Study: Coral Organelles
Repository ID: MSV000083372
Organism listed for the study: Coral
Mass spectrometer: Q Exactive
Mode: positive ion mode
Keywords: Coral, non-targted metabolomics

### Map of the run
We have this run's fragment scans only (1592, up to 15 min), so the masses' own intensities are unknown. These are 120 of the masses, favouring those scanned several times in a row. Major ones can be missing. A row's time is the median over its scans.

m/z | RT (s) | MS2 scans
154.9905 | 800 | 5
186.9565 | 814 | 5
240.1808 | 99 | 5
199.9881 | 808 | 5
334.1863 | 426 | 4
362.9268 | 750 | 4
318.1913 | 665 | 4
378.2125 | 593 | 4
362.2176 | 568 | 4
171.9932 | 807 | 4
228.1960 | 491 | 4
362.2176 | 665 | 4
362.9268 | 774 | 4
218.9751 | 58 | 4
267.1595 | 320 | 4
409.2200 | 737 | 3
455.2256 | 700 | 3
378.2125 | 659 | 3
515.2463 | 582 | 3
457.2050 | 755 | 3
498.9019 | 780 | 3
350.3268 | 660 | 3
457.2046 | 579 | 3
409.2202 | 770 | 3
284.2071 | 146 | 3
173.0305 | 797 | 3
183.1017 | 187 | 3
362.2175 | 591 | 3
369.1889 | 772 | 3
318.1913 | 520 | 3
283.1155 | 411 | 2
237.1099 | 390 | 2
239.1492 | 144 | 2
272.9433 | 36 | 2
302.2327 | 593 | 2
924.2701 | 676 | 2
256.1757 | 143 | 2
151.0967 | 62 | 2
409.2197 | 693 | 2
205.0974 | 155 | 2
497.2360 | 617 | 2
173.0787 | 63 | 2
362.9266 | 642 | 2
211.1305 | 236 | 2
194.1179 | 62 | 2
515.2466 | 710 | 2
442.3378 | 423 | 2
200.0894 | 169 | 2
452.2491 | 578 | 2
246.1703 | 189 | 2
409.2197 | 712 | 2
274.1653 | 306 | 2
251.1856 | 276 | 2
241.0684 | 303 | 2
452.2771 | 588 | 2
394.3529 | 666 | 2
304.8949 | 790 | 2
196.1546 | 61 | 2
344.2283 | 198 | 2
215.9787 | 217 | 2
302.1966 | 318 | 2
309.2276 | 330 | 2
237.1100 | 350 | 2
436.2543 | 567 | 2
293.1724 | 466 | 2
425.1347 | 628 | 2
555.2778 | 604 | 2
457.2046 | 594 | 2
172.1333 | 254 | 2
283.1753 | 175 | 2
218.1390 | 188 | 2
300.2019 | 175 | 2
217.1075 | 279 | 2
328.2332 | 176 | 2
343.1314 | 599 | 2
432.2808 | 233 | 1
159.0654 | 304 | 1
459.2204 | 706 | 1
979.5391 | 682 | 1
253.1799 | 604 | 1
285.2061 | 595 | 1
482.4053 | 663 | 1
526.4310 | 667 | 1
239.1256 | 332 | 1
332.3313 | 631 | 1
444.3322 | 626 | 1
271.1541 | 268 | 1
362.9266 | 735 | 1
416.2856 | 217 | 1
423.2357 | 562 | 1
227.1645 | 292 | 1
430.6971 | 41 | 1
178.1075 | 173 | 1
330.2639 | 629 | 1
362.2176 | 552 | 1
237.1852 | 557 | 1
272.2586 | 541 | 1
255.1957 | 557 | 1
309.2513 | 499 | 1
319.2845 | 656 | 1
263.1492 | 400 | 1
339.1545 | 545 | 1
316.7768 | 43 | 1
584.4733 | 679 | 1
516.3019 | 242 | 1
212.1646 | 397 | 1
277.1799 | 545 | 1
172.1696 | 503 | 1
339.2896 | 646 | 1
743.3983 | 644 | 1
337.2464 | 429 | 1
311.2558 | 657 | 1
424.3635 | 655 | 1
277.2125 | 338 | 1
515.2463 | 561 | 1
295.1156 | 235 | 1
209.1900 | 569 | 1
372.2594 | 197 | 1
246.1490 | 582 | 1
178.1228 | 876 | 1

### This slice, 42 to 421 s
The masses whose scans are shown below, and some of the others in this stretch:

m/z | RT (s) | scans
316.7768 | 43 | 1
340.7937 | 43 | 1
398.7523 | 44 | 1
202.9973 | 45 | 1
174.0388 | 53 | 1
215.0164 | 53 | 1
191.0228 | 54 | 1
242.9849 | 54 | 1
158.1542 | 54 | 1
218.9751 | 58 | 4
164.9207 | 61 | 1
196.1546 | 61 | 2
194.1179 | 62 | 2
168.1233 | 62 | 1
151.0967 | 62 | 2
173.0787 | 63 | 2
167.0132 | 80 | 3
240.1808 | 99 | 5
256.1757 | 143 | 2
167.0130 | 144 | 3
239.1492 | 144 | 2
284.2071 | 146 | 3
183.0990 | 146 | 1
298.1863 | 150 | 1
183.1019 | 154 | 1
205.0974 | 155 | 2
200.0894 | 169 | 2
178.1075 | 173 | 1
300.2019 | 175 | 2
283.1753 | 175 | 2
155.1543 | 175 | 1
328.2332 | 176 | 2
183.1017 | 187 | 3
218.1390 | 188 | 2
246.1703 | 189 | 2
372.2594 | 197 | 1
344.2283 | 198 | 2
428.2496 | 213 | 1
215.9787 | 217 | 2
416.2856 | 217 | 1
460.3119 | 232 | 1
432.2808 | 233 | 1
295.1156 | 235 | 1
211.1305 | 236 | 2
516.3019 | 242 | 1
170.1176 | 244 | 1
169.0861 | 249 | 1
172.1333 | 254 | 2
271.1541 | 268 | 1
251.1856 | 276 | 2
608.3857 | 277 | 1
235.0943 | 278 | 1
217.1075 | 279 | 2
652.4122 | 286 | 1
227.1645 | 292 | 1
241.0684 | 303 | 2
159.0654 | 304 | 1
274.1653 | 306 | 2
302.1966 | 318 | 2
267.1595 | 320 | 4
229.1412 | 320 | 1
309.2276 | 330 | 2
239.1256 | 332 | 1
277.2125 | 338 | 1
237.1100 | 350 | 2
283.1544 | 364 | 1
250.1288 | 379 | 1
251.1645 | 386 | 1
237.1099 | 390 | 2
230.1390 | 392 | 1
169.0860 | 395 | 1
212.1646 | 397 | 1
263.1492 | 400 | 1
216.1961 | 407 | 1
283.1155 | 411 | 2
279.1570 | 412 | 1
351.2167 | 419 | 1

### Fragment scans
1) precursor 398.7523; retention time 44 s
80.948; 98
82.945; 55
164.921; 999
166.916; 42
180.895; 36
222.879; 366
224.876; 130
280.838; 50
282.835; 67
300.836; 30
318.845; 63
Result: Reads as inorganic or metal-containing ion. Estimated probability 0.80.

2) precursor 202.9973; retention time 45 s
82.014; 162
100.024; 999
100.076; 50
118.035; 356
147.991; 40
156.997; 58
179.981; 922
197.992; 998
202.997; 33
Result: Likely magnesium adduct ion: MgC4H7N2O4S+. Estimated probability 0.50.

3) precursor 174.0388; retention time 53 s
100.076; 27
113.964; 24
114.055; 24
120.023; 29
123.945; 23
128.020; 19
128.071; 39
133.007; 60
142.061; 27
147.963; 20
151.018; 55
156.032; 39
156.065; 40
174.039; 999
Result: The ion is C5H5N5NaO+. Another ion of the same compound would help confirm this.

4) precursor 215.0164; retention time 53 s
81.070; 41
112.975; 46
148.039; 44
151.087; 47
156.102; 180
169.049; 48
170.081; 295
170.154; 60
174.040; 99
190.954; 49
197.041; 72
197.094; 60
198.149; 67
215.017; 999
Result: No confident formula. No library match.

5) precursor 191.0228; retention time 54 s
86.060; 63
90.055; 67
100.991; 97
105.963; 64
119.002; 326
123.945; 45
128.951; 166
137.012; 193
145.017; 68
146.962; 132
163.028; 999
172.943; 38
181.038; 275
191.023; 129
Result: Reads as metal adduct ion. Estimated probability 0.63.

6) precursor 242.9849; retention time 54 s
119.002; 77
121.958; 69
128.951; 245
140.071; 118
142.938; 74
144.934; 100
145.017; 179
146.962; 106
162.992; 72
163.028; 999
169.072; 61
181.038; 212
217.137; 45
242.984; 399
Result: Neutral losses: SO3 to 163.028. No confident formula. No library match.

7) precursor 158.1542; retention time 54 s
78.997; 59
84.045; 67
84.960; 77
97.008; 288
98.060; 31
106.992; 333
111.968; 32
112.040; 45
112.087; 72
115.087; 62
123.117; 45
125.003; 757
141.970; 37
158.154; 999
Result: Tentative composition C9H20NO+. The call may need more than this one scan. Much of the strong signal is not assigned to this ion.

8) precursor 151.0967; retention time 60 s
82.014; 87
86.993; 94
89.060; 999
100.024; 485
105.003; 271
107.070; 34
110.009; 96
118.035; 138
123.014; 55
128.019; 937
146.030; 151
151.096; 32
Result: [M+H]+ of C6H14O4, probably Triethylene glycol, OCCOCCOCCO. Much of the strong signal is not assigned to this ion.

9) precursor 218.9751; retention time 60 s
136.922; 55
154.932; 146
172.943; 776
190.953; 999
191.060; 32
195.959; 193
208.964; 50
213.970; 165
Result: Reads as inorganic or metal-containing ion. Estimated probability 0.80.

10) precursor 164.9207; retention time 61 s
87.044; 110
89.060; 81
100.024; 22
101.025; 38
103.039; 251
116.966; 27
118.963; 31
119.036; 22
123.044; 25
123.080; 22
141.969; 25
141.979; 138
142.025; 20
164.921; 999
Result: No confident formula. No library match.

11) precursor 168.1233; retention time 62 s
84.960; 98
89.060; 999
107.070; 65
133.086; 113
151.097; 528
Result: Appears at about the same time as scan 8, and together they fit one molecule, C6H14O4, as [M+H]+ there and [M+NH4]+ here. [M+NH4]+ of C6H14O4, probably Triethylene glycol, OCCOCCOCCO. Estimated probability 0.81. Likely class: Organooxygen compounds.
Peaks:
- 89.060 C4H9O2+ (*CCOCCO)
- 107.070 C4H11O3+ (*OCCOCCO)
- 133.086 C6H13O3+ loss of H2O + NH3
- 151.097 C6H15O4+ loss of NH3
Possible structures for C6H14O4 [M+NH4]+ (probability):
- Triethylene glycol, OCCOCCOCCO (81%)
- none of these (19%)

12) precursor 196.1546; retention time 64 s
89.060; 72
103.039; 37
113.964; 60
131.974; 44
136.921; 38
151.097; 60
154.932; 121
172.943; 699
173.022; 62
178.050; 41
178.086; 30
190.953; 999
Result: Reads as inorganic or metal-containing ion. Estimated probability 0.80.

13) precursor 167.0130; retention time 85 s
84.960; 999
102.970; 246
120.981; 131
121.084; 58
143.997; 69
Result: Reads as inorganic or metal-containing ion. Estimated probability 0.80.

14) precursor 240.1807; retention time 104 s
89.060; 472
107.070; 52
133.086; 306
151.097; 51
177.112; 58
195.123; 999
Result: [M+NH4]+ of C10H22O5, probably 3,6,9,12-Tetraoxatetradecan-1-ol, CCOCCOCCOCCOCCO. Estimated probability 0.73.
Peaks:
- 89.060 C4H9O2+
- 107.070 C4H11O3+ (*OCCOCCO)
- 151.097 C6H15O4+ (*OCCOCCOCCO)
- 177.112 C8H17O4+
- 195.123 C8H19O5+ loss of C2H7N
Possible structures for C10H22O5 [M+NH4]+ (probability):
- 3,6,9,12-Tetraoxatetradecan-1-ol, CCOCCOCCOCCOCCO (73%)
- none of these (27%)

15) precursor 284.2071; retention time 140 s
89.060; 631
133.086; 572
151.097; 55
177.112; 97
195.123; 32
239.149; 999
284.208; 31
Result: [M+NH4]+ of C12H26O6; best candidate, uncertain: 3,6,9,12,15-Pentaoxaheptadecan-1-ol, CCOCCOCCOCCOCCOCCO. Estimated probability 0.55.
Peaks:
- 89.060 C4H9O2+
- 133.086 C6H13O3+
- 151.097 C6H15O4+ loss of C6H15NO2
- 239.149 C10H23O6+ loss of C2H7N
- 284.208 C12H30NO6+ precursor
Possible structures for C12H26O6 [M+NH4]+ (probability):
- 3,6,9,12,15-Pentaoxaheptadecan-1-ol, CCOCCOCCOCCOCCOCCO (55%)
- none of these (45%)

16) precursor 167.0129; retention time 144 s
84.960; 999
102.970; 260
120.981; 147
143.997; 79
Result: Reads as inorganic or metal-containing ion. Estimated probability 0.80.

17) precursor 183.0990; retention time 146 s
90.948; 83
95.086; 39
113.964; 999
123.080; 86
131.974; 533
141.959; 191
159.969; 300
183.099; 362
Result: Tentative composition C6H11N6O+. The call may need more than this one scan. Much of the strong signal is not assigned to this ion.

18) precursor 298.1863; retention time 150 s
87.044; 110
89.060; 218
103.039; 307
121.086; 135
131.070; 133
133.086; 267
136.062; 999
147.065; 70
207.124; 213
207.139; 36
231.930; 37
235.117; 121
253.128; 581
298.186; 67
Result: Tentative composition C12H28NO7+. The call may need more than this one scan. Estimated probability 0.77.
Peaks:
- 87.044 C4H7O2+
- 89.060 C4H9O2+
- 103.039 C4H7O3+
- 121.086 C5H13O3+ loss of C7H15NO4
- 131.070 C6H11O3+
- 133.086 C6H13O3+ loss of C6H15NO4
- 147.065 C6H11O4+
- 207.124 C9H19O5+ loss of C3H9NO2
- 235.117 C10H19O6+
- 253.128 C10H21O7+ loss of C2H7N
- 298.186 C12H28NO7+ precursor
Possible structures for C12H24O7 [M+NH4]+ (probability):
- O=CCOCCOCCOCCOCCOCCO (9%)
- 1,4,7,10,13,16-hexaoxacyclooctadecan-2-ol, OC1COCCOCCOCCOCCOCCO1 (5%)
- CCOC(=O)COCCOCCOCCOCCO (3%)
- none of these (83%)

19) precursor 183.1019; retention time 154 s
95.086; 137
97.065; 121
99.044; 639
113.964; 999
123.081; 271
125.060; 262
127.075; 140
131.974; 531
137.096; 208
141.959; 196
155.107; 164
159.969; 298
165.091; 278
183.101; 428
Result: Tentative composition C10H15O3+. Estimated probability 0.81.
Peaks:
- 95.086 C7H11+ loss of C3H4O3
- 97.065 C6H9O+ loss of C4H6O2
- 99.044 C5H7O2+ loss of C5H8O
- 125.060 C7H9O2+ loss of C3H6O
- 127.075 C7H11O2+ loss of C3H4O
- 137.096 C9H13O+ loss of CH2O2
- 155.107 C9H15O2+ loss of CO
- 165.091 C10H13O2+ loss of H2O
- 183.101 C10H15O3+ precursor

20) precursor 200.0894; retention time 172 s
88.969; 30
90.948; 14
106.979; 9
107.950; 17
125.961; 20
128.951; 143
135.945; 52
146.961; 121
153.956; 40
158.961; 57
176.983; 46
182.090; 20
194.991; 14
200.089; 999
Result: The ion is C7H15NNaO4+. Another ion of the same compound would help confirm this.

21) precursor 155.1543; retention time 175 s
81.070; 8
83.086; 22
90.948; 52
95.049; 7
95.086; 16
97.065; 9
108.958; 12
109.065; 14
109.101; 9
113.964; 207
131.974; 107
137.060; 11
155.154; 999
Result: Low-mass fragments fit 95.086 C7H11+, 83.086 C6H11+. No confident formula. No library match.

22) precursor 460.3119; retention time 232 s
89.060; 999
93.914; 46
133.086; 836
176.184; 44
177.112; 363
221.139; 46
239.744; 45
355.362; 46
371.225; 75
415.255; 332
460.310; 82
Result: [M+NH4]+ of C20H42O10; best candidate, uncertain: PEG-10EO, CCOCCOCCOCCOCCOCCOCCOCCOCCOCCO. Estimated probability 0.53. Likely class: Organooxygen compounds.
Peaks:
- 89.060 C4H9O2+
- 133.086 C6H13O3+
- 177.112 C8H17O4+
- 221.139 C10H21O5+
- 415.255 C18H39O10+ loss of C2H7N
- 460.310 C20H46NO10+ precursor
Possible structures for C20H42O10 [M+NH4]+ (probability):
- PEG-10EO, CCOCCOCCOCCOCCOCCOCCOCCOCCOCCO (53%)
- none of these (47%)

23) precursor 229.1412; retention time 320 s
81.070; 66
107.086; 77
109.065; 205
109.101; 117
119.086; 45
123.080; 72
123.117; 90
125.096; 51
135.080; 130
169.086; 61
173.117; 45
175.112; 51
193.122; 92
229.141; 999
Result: [M+Na]+ of C10H22O4, probably Triethylene glycol monobutyl ether, CCCCOCCOCCOCCO. Estimated probability 0.90. Likely class: Organooxygen compounds. Another ion of the same compound would help confirm this.
Peaks:
- 81.070 C6H9+
- 107.086 C8H11+
- 109.065 C7H9O+
- 109.101 C8H13+
- 119.086 C9H11+
- 123.117 C9H15+
- 125.096 C8H13O+
- 173.117 C9H17O3+
- 229.141 C10H22NaO4+ precursor

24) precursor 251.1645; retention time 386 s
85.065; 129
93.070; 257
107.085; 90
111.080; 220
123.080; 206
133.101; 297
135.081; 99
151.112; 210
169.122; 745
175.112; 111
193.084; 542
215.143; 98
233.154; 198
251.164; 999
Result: The ion is C15H23O3+. Estimated probability 1.00.
Peaks:
- 85.065 C5H9O+ loss of C10H14O2
- 93.070 C7H9+ loss of C8H14O3
- 107.085 C8H11+ loss of C7H12O3
- 111.080 C7H11O+ loss of C8H12O2
- 133.101 C10H13+ loss of C5H10O3
- 135.081 C9H11O+ loss of C6H12O2
- 151.112 C10H15O+ loss of C5H8O2
- 169.122 C10H17O2+ loss of C5H6O
- 175.112 C12H15O+ loss of C3H8O2
- 215.143 C15H19O+ loss of 2 H2O
- 233.154 C15H21O2+ loss of H2O
- 251.164 C15H23O3+ precursor

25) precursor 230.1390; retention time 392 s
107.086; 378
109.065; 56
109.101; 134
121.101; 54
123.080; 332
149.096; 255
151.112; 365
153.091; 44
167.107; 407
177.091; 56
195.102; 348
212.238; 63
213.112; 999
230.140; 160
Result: The ion is C11H20NO4+. Estimated probability 1.00.
Peaks:
- 107.086 C8H11+ loss of C3H9NO4
- 109.065 C7H9O+ loss of C4H11NO3
- 109.101 C8H13+ loss of C3H7NO4
- 121.101 C9H13+ loss of C2H7NO4
- 149.096 C10H13O+
- 151.112 C10H15O+ loss of CH5NO3
- 153.091 C9H13O2+ loss of C2H7NO2
- 167.107 C10H15O2+ loss of CH5NO2
- 177.091 C11H13O2+ loss of 2 H2O + NH3
- 195.102 C11H15O3+ loss of H2O + NH3
- 213.112 C11H17O4+ loss of NH3
- 230.140 C11H20NO4+ precursor

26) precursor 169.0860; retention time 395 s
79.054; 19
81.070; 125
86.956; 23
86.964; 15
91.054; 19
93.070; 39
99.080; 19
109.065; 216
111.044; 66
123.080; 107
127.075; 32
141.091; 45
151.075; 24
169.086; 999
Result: Likely formula C9H12O3 ([M+H]+, ion C9H13O3+). Estimated probability 0.80.
Peaks:
- 79.054 C6H7+ loss of C3H6O3
- 81.070 C6H9+ loss of C3H4O3
- 91.054 C7H7+ loss of C2H6O3
- 93.070 C7H9+ loss of C2H4O3
- 99.080 C6H11O+ loss of C3H2O2
- 109.065 C7H9O+ loss of C2H4O2
- 111.044 C6H7O2+ loss of C3H6O
- 127.075 C7H11O2+ loss of C2H2O
- 141.091 C8H13O2+ loss of CO
- 151.075 C9H11O2+ loss of H2O
- 169.086 C9H13O3+ precursor
Possible structures for C9H12O3 [M+H]+ (probability):
- 3-methyl-2-(3-oxobutyl)-2H-furan-5-one, CC(=O)CCC1OC(=O)C=C1C (21%)
- 3,5-dimethyl-5-(2-oxopropyl)furan-2-one, CC(=O)CC1(C)C=C(C)C(=O)O1 (14%)
- CC(=O)CCC1=C(C)COC1=O (in silico) (5%)
- none of these (60%)

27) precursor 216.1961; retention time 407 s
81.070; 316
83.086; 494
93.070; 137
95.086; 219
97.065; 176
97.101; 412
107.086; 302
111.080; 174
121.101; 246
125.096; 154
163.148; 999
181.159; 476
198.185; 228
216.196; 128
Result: The ion is C12H26NO2+. Estimated probability 1.00.
Peaks:
- 81.070 C6H9+
- 83.086 C6H11+ loss of C6H15NO2
- 93.070 C7H9+
- 95.086 C7H11+
- 97.065 C6H9O+
- 97.101 C7H13+ loss of C5H13NO2
- 107.086 C8H11+
- 111.080 C7H11O+
- 121.101 C9H13+
- 163.148 C12H19+ loss of 2 H2O + NH3
- 181.159 C12H21O+ loss of H2O + NH3
- 198.185 C12H24NO+ loss of H2O
- 216.196 C12H26NO2+ precursor

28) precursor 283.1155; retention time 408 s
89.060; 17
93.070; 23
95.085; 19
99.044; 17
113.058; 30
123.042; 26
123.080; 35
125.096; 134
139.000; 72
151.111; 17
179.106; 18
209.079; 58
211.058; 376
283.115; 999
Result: Likely formula C12H20O6 ([M+Na]+, ion C12H20NaO6+). Estimated probability 0.96.
Peaks:
- 89.060 C4H9O2+ loss of C8H11NaO4
- 93.070 C7H9+ loss of C5H11NaO6
- 95.085 C7H11+ loss of C5H9NaO6
- 99.044 C5H7O2+ loss of C7H13NaO4
- 113.058 C4H10NaO2+ loss of C8H10O4
- 125.096 C8H13O+ loss of C4H7NaO5
- 139.000 C4H4NaO4+ loss of C8H16O2
- 151.111 C10H15O+ loss of C2H5NaO5
- 179.106 C11H15O2+
- 209.079 C9H14NaO4+ loss of C3H6O2
- 211.058 C8H12NaO5+ loss of C4H8O
- 283.115 C12H20NaO6+ precursor

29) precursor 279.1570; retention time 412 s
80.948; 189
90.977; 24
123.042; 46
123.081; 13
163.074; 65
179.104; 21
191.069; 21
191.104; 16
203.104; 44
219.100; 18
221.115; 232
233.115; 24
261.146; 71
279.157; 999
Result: Likely formula C14H24O4 ([M+Na]+, ion C14H24NaO4+). Estimated probability 0.91.
Peaks:
- 163.074 C8H12NaO2+ loss of C6H12O2
- 179.104 C9H16NaO2+ loss of C5H8O2
- 191.069 C9H12NaO3+ loss of C5H12O
- 191.104 C10H16NaO2+ loss of C4H8O2
- 203.104 C11H16NaO2+ loss of C3H8O2
- 221.115 C11H18NaO3+ loss of C3H6O
- 233.115 C12H18NaO3+ loss of C2H6O
- 261.146 C14H22NaO3+ loss of H2O
- 279.157 C14H24NaO4+ precursor

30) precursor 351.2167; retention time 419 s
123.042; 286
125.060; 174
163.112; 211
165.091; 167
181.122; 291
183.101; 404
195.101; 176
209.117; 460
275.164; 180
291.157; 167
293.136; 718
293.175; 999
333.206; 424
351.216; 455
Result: The ion is C20H31O5+. Estimated probability 0.99.
Peaks:
- 125.060 C7H9O2+
- 163.112 C11H15O+ loss of C9H16O4
- 165.091 C10H13O2+ loss of C10H18O3
- 181.122 C11H17O2+ loss of C9H14O3
- 183.101 C10H15O3+ loss of C10H16O2
- 195.101 C11H15O3+ loss of C9H16O2
- 209.117 C12H17O3+ loss of C8H14O2
- 275.164 C17H23O3+ loss of C3H8O2
- 293.175 C17H25O4+ loss of C3H6O
- 333.206 C20H29O4+ loss of H2O
- 351.216 C20H31O5+ precursor

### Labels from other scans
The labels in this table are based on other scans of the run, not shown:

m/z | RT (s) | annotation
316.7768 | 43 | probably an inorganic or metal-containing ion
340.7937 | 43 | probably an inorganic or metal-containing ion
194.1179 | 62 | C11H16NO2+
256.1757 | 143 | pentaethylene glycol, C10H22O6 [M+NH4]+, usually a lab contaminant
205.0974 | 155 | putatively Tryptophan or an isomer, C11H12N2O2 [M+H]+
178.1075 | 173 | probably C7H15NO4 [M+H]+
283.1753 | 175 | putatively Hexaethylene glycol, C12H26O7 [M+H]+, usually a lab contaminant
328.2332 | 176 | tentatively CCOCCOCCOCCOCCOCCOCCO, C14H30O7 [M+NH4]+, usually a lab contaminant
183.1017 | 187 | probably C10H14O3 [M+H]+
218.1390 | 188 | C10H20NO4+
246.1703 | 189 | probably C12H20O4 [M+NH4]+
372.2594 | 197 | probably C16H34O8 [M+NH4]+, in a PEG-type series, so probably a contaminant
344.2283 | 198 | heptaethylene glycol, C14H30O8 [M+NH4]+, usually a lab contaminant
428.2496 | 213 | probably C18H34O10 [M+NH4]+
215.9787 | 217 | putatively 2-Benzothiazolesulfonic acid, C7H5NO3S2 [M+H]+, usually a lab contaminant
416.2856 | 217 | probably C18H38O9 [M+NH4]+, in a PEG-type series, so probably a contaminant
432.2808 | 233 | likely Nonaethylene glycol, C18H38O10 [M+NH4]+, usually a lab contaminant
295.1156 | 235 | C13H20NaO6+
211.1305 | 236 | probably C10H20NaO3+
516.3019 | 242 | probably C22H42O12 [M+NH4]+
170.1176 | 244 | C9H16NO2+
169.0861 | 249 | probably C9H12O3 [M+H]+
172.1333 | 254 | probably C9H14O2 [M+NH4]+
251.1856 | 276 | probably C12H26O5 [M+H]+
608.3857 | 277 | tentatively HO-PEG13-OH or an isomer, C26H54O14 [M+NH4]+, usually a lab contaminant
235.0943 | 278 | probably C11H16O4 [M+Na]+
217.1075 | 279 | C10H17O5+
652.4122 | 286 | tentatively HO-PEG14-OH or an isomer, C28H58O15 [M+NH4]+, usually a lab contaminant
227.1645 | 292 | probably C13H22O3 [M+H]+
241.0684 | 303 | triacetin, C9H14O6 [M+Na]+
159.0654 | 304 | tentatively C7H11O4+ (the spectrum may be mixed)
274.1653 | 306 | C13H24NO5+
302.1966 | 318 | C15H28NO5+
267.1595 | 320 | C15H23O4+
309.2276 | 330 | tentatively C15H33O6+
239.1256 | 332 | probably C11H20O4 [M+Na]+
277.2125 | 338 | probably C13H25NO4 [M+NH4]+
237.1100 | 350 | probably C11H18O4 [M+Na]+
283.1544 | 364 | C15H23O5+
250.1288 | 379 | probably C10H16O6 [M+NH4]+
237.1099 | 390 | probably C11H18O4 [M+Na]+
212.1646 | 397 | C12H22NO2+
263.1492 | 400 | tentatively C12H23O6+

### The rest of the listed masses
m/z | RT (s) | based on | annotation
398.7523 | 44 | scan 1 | probably an inorganic or metal-containing ion
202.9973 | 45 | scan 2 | probably a magnesium adduct ion
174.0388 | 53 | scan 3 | probably C5H5N5NaO+
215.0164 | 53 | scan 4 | unassigned
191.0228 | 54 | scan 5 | probably a metal adduct ion
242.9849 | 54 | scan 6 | unassigned
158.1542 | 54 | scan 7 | tentatively C9H20NO+ (the spectrum may be mixed)
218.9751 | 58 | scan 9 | probably an inorganic or metal-containing ion
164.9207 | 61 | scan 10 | unassigned
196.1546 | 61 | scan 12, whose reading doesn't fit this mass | unassigned
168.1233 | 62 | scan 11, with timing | probably [M+NH4]+ of the molecule that gives 151.0967 (likely Triethylene glycol), usually a lab contaminant
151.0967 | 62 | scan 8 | likely Triethylene glycol, C6H14O4 [M+H]+ (the spectrum may be mixed), usually a lab contaminant
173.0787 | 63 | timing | probably [M+Na]+ of the molecule that gives 151.0967 (likely Triethylene glycol), usually a lab contaminant
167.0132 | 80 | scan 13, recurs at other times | probably an inorganic or metal-containing ion (perhaps background, or a peak's tail)
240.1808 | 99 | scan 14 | likely 3,6,9,12-Tetraoxatetradecan-1-ol, C10H22O5 [M+NH4]+, usually a lab contaminant
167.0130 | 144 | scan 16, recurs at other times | probably an inorganic or metal-containing ion (perhaps background, or a peak's tail)
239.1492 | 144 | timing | probably [M+H]+ of the molecule that gives 256.1757 (pentaethylene glycol), usually a lab contaminant
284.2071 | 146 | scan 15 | tentatively 3,6,9,12,15-Pentaoxaheptadecan-1-ol, C12H26O6 [M+NH4]+, usually a lab contaminant
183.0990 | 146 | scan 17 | tentatively C6H11N6O+ (the spectrum may be mixed)
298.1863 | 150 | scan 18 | tentatively C12H28NO7+
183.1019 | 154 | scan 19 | tentatively C10H15O3+
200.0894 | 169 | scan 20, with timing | probably [M+Na]+ of the molecule that gives 178.1075 (C7H15NO4)
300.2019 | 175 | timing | probably [M+NH4]+ of the molecule that gives 283.1753 (putatively Hexaethylene glycol), usually a lab contaminant
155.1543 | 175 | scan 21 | unassigned
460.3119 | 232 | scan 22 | tentatively PEG-10EO, C20H42O10 [M+NH4]+, usually a lab contaminant
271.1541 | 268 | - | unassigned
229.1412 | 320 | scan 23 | likely Triethylene glycol monobutyl ether, C10H22O4 [M+Na]+, usually a lab contaminant
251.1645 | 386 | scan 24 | C15H23O3+
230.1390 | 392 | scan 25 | C11H20NO4+
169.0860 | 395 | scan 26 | probably C9H12O3 [M+H]+
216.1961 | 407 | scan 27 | C12H26NO2+
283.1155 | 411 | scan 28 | probably C12H20O6 [M+Na]+
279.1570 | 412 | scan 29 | probably C14H24O4 [M+Na]+
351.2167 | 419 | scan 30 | C20H31O5+

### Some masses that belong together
- At 62 s, 3 masses probably come from one molecule, likely Triethylene glycol (C6H14O4), usually a lab contaminant: 151.0967 [M+H]+, 173.0787 [M+Na]+ and 168.1233 [M+NH4]+.
- At 143 s, 2 masses probably come from one molecule, pentaethylene glycol (C10H22O6), usually a lab contaminant: 256.1757 [M+NH4]+ and 239.1492 [M+H]+.
- At 173 s, 2 masses probably come from one molecule, C7H15NO4: 178.1075 [M+H]+ and 200.0894 [M+Na]+.
- At 175 s, 2 masses probably come from one molecule, putatively Hexaethylene glycol (C12H26O7), usually a lab contaminant: 283.1753 [M+H]+ and 300.2019 [M+NH4]+.